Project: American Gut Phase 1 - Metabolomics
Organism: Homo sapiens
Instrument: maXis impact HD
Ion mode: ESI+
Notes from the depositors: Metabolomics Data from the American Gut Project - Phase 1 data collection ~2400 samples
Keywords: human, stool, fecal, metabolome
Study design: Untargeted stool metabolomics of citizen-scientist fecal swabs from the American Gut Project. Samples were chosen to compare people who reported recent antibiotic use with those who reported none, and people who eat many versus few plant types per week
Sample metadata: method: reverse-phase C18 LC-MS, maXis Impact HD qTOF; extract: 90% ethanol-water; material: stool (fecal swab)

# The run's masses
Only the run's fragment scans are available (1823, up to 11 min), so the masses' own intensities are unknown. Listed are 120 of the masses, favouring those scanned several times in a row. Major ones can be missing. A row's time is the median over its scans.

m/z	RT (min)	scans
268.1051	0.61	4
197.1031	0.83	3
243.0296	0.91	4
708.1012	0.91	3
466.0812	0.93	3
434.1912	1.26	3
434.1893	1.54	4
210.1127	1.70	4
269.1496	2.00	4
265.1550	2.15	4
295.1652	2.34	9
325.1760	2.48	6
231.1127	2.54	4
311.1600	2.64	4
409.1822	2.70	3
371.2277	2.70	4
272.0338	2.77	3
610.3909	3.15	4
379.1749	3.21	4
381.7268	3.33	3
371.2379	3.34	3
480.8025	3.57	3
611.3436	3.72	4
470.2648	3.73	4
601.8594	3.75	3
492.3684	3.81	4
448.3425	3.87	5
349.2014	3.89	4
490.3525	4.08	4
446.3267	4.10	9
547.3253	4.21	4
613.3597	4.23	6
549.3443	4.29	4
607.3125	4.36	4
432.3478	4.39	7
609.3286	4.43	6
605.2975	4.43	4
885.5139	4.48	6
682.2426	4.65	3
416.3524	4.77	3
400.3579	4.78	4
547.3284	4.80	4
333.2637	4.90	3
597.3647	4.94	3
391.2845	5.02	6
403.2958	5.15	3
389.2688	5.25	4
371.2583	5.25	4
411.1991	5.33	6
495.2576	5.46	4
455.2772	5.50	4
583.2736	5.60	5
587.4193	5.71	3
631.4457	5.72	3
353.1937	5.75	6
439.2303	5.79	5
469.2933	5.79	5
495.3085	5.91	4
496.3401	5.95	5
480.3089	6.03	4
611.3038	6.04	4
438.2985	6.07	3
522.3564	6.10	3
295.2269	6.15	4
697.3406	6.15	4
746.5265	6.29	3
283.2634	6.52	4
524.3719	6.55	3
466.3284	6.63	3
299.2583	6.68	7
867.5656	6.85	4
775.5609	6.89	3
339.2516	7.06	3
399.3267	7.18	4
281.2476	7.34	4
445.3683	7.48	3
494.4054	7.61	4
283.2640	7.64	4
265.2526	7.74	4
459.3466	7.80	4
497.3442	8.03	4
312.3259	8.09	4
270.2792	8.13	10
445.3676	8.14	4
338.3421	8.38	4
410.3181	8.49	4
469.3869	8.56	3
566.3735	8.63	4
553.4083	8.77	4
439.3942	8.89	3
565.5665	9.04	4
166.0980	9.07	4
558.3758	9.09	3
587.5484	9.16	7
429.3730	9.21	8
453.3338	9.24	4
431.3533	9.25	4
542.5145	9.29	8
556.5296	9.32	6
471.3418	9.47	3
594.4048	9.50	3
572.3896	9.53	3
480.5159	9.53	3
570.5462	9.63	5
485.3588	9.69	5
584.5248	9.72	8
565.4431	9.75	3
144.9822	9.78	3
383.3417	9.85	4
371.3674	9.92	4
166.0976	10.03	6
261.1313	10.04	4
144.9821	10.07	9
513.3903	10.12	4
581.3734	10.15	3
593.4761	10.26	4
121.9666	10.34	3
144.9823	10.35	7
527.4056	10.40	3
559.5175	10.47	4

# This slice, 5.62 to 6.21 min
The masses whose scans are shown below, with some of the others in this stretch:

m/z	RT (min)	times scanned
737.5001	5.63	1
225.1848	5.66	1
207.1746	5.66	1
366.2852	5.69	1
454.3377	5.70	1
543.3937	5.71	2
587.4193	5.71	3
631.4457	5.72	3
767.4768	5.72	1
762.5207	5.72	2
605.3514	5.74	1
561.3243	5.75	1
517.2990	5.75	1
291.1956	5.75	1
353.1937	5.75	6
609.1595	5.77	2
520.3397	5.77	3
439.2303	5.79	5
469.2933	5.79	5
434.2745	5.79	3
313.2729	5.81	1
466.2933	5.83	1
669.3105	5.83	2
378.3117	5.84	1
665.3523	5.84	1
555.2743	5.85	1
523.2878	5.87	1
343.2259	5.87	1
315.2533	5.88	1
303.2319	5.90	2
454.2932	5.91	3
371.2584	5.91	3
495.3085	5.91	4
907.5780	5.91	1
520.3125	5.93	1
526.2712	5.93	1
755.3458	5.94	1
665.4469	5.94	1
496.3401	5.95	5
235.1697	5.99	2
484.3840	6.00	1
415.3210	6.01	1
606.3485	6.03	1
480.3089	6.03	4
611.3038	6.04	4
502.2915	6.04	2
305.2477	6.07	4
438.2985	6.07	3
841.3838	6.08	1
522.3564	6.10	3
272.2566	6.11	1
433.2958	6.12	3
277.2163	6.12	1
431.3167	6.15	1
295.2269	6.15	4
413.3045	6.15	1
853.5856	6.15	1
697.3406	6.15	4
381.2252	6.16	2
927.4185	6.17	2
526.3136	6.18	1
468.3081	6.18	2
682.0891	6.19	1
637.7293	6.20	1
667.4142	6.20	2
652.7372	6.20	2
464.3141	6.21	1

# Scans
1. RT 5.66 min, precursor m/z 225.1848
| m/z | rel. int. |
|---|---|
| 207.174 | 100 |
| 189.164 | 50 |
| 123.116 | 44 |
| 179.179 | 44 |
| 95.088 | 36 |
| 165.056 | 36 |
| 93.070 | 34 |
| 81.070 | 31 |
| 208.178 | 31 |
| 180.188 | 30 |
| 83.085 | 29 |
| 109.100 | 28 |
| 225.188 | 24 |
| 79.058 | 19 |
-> Composition C14H25O2+; not identified further.
Peaks:
m/z 81.070 C6H9+ (loss of C8H16O2)
m/z 83.085 C6H11+ (loss of C8H14O2)
m/z 93.070 C7H9+ (loss of C7H16O2)
m/z 109.100 C8H13+ (loss of C6H12O2)
m/z 123.116 C9H15+ (loss of C5H10O2)
m/z 179.179 C13H23+ (loss of CH2O2)
m/z 189.164 C14H21+ (loss of 2 H2O)
m/z 207.174 C14H23O+ (loss of H2O)

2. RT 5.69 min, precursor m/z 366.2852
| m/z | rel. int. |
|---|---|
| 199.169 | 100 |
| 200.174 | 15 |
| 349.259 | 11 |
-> Best ion formula, uncertain: C18H40NO6+. Another ion of the same compound would help confirm this.
Peaks:
m/z 199.169 C12H23O2+
m/z 349.259 C18H37O6+ (loss of NH3)

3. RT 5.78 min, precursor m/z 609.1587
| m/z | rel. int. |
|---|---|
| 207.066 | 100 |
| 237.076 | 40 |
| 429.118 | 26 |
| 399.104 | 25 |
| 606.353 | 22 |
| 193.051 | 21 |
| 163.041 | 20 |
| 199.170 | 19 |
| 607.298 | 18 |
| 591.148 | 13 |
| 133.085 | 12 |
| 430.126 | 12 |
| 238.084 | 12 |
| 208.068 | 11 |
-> Likely formula C31H28O13 ([M+H]+, ion C31H29O13+).
Peaks:
m/z 133.085 C6H13O3+
m/z 207.066 C11H11O4+
m/z 237.076 C12H13O5+
m/z 238.084 C12H14O5+•
m/z 429.118 C22H21O9+ (loss of C9H8O4)
m/z 430.126 C22H22O9+•
m/z 591.148 C31H27O12+ (loss of H2O)

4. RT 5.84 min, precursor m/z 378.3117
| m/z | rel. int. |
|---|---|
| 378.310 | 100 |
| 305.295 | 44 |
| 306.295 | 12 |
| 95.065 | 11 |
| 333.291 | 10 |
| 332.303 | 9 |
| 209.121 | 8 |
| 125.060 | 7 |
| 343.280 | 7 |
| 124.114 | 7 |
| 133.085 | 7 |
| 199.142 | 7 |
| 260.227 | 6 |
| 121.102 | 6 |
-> Best ion formula, uncertain: C22H40N3O2+.

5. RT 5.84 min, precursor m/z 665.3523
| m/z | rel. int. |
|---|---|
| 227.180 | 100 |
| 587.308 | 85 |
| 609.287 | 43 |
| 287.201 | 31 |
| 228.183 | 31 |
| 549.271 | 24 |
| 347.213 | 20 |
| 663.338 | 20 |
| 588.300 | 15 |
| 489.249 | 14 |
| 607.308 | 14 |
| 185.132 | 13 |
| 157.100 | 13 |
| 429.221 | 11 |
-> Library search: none. No confident formula.

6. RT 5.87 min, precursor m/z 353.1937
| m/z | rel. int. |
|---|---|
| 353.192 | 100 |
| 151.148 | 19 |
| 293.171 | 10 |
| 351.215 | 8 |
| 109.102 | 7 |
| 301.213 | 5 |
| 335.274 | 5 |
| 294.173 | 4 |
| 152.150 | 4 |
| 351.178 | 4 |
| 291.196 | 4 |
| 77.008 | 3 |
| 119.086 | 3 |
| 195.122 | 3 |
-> Best ion formula, uncertain: C17H30NaO6+.

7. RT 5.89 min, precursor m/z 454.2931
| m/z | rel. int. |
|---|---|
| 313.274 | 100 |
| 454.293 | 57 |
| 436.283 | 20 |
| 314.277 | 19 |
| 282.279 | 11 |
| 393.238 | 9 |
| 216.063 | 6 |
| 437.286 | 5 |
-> lysophosphatidylethanolamine; LPE 16:0; C21H44NO7P; [M+H]+.
Peaks:
m/z 216.063 C5H15NO6P+
m/z 282.279 C18H36NO+ (loss of C3H9O6P)
m/z 313.274 C19H37O3+ (loss of C2H8NO4P)
m/z 436.283 C21H43NO6P+ (loss of H2O)
m/z 454.293 C21H45NO7P+ (precursor)

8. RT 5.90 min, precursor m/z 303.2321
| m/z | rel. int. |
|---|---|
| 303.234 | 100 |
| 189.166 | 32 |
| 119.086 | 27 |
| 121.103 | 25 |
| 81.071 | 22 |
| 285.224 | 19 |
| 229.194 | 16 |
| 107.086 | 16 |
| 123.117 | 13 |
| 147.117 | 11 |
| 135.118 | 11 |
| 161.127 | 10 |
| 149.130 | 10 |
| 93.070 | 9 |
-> Composition C20H31O2+; not identified further.

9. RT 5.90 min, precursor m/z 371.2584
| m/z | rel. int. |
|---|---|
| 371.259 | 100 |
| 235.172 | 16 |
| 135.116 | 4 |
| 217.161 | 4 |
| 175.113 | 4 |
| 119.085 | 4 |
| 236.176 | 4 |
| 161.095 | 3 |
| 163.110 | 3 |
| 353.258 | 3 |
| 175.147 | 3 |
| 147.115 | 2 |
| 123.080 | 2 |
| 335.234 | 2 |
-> Composition C24H35O3+; not identified further.

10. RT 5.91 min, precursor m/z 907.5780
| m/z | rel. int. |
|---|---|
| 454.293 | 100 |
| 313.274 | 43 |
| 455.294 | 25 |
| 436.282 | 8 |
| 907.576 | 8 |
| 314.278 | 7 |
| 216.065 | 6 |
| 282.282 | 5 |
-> Comes out with scan 7, and together they fit one molecule, C21H44NO7P, as [M+H]+ there and [2M+H]+ here. The ion is then C42H89N2O14P2+.
Peaks:
m/z 216.065 C12H10NO3+
m/z 313.274 C19H37O3+
m/z 436.282 C21H43NO6P+
m/z 454.293 C21H45NO7P+
m/z 907.576 C42H89N2O14P2+ (precursor)

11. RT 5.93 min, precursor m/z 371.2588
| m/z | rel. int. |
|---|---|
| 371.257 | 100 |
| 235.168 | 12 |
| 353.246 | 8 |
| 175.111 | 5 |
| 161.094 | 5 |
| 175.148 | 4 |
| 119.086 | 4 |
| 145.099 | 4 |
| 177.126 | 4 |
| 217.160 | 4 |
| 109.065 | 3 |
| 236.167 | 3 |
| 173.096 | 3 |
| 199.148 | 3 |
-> Composition C24H35O3+; not identified further.

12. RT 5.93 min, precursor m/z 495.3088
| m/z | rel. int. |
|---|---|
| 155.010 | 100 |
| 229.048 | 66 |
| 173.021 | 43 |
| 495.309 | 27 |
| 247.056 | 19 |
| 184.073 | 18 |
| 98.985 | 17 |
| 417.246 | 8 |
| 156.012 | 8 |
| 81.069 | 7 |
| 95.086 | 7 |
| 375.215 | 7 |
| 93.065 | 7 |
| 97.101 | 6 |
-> Probably LPG O-18:2, C24H47O8P, as [M+H]+.
Peaks:
m/z 95.086 C7H11+
m/z 97.101 C7H13+
m/z 98.985 H4O4P+
m/z 155.010 C3H8O5P+
m/z 173.021 C3H10O6P+
m/z 229.048 C6H14O7P+
m/z 375.215 C15H36O8P+ (loss of C9H12)
m/z 495.309 C24H48O8P+ (precursor)

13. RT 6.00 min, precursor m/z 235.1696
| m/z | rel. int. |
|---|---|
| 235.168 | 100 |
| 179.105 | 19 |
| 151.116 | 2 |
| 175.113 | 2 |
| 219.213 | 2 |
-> Composition C15H23O2+; not identified further. This scan alone may not settle the call.

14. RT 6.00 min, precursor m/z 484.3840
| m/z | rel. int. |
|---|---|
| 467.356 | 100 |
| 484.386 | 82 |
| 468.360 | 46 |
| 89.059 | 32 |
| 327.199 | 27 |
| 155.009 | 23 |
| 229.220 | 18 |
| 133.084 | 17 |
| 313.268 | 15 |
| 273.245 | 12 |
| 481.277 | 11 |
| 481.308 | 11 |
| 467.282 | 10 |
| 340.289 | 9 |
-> Likely formula C24H50O8 ([M+NH4]+, ion C24H54NO8+).

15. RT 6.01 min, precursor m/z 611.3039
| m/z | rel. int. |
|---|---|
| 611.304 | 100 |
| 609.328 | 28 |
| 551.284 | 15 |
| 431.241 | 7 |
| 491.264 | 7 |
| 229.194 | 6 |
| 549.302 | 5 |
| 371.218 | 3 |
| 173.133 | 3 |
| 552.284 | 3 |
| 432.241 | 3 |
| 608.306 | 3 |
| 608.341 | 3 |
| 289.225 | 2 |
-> Best ion formula, uncertain: C29H48NaO12+. This scan alone may not settle the call.

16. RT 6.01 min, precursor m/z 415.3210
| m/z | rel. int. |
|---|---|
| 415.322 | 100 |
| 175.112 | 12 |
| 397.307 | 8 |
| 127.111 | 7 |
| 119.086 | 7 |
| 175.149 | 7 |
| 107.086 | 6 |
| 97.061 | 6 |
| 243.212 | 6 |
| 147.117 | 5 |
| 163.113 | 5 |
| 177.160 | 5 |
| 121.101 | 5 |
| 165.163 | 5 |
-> Composition C27H43O3+; not identified further.

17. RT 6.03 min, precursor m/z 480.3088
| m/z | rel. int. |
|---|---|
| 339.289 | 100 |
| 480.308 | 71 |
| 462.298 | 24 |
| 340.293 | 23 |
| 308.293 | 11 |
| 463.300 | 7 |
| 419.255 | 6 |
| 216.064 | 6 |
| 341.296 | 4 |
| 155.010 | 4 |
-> LPE 18:1, C23H46NO7P, [M+H]+; lysophosphatidylethanolamine by its class-specific fragments. Double-bond position and branching are not determined.
Peaks:
m/z 155.010 C3H8O5P+
m/z 216.064 C5H15NO6P+
m/z 339.289 C21H39O3+ (loss of C2H8NO4P)
m/z 419.255 C21H40O6P+ (loss of C2H7NO)
m/z 462.298 C23H45NO6P+ (loss of H2O)
m/z 480.308 C23H47NO7P+ (precursor)

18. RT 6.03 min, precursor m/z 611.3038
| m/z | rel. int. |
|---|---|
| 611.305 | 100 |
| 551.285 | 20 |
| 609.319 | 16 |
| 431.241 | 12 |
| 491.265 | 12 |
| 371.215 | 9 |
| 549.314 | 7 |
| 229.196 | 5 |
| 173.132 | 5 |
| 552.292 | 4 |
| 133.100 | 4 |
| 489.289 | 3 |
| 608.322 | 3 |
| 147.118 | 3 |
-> Best ion formula, uncertain: C29H48NaO12+. This scan alone may not settle the call.
Peaks:
m/z 133.100 C10H13+
m/z 147.118 C11H15+
m/z 173.132 C13H17+
m/z 229.196 C17H25+
m/z 431.241 C23H36NaO6+ (loss of C6H12O6)
m/z 491.265 C27H39O8+
m/z 611.305 C29H48NaO12+ (precursor)

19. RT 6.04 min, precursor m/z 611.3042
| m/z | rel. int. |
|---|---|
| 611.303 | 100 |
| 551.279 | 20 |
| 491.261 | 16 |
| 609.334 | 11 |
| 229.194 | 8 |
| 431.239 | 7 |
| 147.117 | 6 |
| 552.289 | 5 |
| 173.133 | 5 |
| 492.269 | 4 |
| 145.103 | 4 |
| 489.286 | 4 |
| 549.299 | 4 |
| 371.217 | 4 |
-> Best ion formula, uncertain: C29H48NaO12+. This scan alone may not settle the call.

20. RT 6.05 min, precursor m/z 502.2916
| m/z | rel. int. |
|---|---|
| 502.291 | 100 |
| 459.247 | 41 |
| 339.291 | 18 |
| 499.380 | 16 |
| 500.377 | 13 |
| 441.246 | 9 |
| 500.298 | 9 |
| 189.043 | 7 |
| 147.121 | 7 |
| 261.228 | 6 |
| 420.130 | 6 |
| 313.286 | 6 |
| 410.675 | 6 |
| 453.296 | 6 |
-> Comes out with scan 17, and the two masses fit one molecule, C23H46NO7P, as [M+H]+ there and [M+Na]+ here. So this ion is probably C23H46NNaO7P+.

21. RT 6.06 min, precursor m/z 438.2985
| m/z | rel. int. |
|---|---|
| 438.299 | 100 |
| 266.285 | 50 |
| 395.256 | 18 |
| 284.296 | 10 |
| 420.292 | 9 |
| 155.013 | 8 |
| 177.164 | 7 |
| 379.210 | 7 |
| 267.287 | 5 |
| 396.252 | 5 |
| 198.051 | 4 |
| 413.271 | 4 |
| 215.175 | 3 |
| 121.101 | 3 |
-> A weak lead: LPE O-16:1, C21H44NO6P, [M+H]+.
Peaks:
m/z 121.101 C9H13+
m/z 177.164 C13H21+
m/z 266.285 C18H36N+ (loss of C3H9O6P)
m/z 395.256 C19H40O6P+ (loss of C2H5N)
m/z 396.252 C18H39NO6P+ (loss of C3H6)
m/z 438.299 C21H45NO6P+ (precursor)

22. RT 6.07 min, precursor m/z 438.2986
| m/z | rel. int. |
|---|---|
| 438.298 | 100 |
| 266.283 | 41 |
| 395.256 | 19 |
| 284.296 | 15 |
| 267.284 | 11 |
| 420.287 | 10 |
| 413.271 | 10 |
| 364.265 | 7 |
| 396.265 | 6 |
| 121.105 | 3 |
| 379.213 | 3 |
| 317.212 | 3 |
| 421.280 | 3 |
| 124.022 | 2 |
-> Composition C21H45NO6P+; not identified further.

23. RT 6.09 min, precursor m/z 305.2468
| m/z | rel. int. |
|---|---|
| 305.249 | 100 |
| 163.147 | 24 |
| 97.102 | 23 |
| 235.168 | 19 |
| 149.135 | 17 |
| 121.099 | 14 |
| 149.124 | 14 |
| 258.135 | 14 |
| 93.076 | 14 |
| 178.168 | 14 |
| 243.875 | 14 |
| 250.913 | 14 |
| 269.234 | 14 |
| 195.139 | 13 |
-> Best ion formula, uncertain: C20H33O2+.

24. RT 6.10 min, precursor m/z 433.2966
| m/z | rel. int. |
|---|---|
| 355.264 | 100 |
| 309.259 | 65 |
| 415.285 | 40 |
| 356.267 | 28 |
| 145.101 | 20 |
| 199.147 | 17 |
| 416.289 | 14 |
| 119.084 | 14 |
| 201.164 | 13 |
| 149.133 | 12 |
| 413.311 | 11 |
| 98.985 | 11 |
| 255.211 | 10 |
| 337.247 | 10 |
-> Likely formula C26H40O5 ([M+H]+, ion C26H41O5+). Likely class: Steroids and steroid derivatives.
Structure candidates for C26H40O5 [M+H]+, most likely first:
CC(=O)OC1CCC2(C)C(CCC3C2CC(=O)C2(C)C(C(C)CCC(=O)O)CCC32)C1 (44%)
something else (56%)
Peaks:
m/z 145.101 C11H13+
m/z 149.133 C11H17+
m/z 201.164 C15H21+
m/z 255.211 C19H27+ (loss of C7H14O5)
m/z 309.259 C23H33+ (loss of C3H8O5)
m/z 355.264 C24H35O2+ (loss of C2H6O3)
m/z 415.285 C26H39O4+ (loss of H2O)

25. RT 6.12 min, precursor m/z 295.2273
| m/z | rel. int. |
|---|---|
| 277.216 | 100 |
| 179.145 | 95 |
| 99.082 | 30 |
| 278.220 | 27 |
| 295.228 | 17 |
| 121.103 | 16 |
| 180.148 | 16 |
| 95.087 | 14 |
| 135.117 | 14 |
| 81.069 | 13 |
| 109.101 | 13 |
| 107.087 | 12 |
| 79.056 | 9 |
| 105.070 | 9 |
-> Composition C18H31O3+; not identified further. This scan alone may not settle the call.

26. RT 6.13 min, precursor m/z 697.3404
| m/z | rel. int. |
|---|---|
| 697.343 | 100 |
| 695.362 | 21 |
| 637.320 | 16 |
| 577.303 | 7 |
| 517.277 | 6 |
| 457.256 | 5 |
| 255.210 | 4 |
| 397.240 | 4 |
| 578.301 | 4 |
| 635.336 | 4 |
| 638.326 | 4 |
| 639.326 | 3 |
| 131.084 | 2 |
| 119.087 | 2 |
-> Best ion formula, uncertain: C33H54NaO14+. This scan alone may not settle the call.
Peaks:
m/z 119.087 C9H11+
m/z 255.210 C19H27+
m/z 457.256 C25H38NaO6+
m/z 517.277 C27H42NaO8+ (loss of C6H12O6)
m/z 577.303 C31H45O10+
m/z 637.320 C31H50NaO12+ (loss of C2H4O2)
m/z 697.343 C33H54NaO14+ (precursor)

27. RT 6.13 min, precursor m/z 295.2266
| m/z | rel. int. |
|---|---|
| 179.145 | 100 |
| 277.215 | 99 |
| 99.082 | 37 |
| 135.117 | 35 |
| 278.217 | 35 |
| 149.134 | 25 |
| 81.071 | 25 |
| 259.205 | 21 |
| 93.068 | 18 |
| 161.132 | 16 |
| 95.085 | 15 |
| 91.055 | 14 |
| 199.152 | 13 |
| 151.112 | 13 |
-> Composition C18H31O3+; not identified further. This scan alone may not settle the call.

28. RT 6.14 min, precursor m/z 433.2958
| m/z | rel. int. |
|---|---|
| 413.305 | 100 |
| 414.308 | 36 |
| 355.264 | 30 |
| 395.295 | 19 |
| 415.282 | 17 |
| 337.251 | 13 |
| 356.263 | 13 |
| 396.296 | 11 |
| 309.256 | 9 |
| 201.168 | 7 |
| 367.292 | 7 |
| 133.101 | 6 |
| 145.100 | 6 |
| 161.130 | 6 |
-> Best ion formula, uncertain: C26H41O5+. This scan alone may not settle the call. Much of the strong signal is not assigned to this ion.

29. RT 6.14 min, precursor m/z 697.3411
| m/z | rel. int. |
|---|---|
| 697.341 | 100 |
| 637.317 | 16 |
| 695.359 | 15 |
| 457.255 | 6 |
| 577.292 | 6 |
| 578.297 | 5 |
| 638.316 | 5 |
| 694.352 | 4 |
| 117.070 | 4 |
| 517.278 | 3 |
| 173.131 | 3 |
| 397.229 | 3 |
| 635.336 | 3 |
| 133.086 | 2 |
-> Best ion formula, uncertain: C33H54NaO14+. This scan alone may not settle the call.

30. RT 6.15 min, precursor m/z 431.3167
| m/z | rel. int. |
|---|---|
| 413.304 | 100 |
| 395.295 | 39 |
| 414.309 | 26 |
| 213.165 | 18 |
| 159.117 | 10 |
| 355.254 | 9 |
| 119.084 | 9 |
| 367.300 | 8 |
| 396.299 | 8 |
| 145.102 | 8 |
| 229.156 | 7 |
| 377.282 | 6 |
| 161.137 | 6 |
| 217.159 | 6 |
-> Composition C27H43O4+; not identified further.
Peaks:
m/z 159.117 C12H15+
m/z 217.159 C15H21O+
m/z 367.300 C26H39O+ (loss of CH2O2 + H2O)
m/z 395.295 C27H39O2+ (loss of 2 H2O)
m/z 413.304 C27H41O3+ (loss of H2O)

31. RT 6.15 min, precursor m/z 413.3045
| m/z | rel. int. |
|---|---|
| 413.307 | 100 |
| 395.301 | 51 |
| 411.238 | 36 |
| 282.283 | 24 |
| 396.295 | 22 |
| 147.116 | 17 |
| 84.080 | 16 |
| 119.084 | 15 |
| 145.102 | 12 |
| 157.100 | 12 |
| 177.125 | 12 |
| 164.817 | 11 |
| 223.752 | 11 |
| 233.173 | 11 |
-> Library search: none. No confident formula. By mass alone: 145.102 C11H13+.

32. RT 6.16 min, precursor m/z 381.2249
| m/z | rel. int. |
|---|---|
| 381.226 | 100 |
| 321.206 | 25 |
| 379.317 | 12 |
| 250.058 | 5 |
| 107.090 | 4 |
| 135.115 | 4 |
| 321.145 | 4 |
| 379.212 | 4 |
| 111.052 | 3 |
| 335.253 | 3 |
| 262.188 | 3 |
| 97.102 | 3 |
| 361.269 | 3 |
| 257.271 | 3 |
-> Best ion formula, uncertain: C19H34NaO6+.

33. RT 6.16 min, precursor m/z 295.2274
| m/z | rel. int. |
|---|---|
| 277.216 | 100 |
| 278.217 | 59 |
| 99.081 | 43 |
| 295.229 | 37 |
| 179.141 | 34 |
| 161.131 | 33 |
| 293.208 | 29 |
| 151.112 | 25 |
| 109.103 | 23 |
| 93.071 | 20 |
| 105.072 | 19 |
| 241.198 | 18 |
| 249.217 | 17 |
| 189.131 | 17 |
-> Composition C18H31O3+; not identified further.

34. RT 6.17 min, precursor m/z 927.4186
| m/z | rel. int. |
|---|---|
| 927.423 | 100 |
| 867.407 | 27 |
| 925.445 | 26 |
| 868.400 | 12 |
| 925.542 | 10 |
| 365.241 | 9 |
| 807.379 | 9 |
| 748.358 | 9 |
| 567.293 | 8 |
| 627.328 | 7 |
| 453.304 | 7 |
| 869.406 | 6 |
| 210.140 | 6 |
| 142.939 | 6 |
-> Best ion formula, uncertain: C43H68NaO20+. This scan alone may not settle the call.

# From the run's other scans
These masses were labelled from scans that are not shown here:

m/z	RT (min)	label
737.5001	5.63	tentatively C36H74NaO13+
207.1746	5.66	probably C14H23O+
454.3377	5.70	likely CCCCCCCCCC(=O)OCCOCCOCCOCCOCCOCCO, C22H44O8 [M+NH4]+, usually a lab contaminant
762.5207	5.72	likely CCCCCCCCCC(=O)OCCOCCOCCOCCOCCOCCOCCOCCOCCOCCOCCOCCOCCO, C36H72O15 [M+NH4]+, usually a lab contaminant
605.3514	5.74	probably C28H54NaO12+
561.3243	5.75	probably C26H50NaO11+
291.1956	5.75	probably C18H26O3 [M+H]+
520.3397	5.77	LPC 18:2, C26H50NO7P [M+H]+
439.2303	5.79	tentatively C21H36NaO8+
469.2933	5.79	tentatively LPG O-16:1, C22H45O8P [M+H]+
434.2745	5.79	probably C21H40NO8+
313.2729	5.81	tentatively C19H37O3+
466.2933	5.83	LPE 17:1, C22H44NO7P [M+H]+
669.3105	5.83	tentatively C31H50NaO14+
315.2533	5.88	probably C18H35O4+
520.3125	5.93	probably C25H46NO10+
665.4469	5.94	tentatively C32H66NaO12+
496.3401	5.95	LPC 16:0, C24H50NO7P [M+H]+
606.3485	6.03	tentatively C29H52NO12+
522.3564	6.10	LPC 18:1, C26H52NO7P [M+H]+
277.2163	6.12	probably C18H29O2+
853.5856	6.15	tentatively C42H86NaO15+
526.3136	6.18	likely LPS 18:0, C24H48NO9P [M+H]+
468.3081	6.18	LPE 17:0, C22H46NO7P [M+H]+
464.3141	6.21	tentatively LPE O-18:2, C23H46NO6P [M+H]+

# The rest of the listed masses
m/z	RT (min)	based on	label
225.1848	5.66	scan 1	C14H25O2+
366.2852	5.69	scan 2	tentatively C18H40NO6+
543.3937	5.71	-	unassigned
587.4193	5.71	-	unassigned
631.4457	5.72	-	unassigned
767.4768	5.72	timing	probably [M+Na]+ of the molecule that gives 762.5207 (C36H72O15), usually a lab contaminant
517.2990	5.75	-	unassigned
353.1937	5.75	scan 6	tentatively C17H30NaO6+
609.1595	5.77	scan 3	probably C31H28O13 [M+H]+
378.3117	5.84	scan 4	tentatively C22H40N3O2+
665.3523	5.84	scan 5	unassigned
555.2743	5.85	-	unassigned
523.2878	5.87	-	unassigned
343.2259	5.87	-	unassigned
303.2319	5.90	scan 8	probably C20H31O2+
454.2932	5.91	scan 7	LPE 16:0, C21H44NO7P [M+H]+
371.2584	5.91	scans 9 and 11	probably C24H35O3+
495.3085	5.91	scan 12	likely LPG O-18:2, C24H47O8P [M+H]+
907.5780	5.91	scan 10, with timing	probably [2M+H]+ of the molecule that gives 454.2932 (LPE 16:0)
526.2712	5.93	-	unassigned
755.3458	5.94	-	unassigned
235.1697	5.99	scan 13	probably C15H23O2+
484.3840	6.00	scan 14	probably C24H50O8 [M+NH4]+
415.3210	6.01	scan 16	probably C27H43O3+
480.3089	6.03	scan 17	LPE 18:1, C23H46NO7P [M+H]+
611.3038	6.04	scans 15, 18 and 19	tentatively C29H48NaO12+
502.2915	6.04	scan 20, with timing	probably [M+Na]+ of the molecule that gives 480.3089 (LPE 18:1)
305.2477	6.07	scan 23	tentatively C20H33O2+
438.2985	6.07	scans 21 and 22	tentatively LPE O-16:1, C21H44NO6P [M+H]+
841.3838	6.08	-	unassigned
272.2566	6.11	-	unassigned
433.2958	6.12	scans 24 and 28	probably C26H40O5 [M+H]+
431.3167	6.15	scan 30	C27H43O4+
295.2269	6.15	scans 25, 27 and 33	probably C18H31O3+
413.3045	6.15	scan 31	unassigned
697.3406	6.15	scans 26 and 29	tentatively C33H54NaO14+
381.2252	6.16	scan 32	tentatively C19H34NaO6+
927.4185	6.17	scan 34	tentatively C43H68NaO20+
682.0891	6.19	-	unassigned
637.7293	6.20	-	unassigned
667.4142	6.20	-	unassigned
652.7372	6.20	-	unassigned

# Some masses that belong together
- At 5.72 min, 2 masses probably come from one molecule, likely CCCCCCCCCC(=O)OCCOCCOCCOCCOCCOCCOCCOCCOCCOCCOCCOCCOCCO (C36H72O15), usually a lab contaminant: 762.5207 [M+NH4]+ and 767.4768 [M+Na]+.
- At 5.91 min, 2 masses probably come from one molecule, LPE 16:0 (C21H44NO7P): 454.2932 [M+H]+ and 907.5780 [2M+H]+.
- At 6.03 min, 2 masses probably come from one molecule, LPE 18:1 (C23H46NO7P): 480.3089 [M+H]+ and 502.2915 [M+Na]+.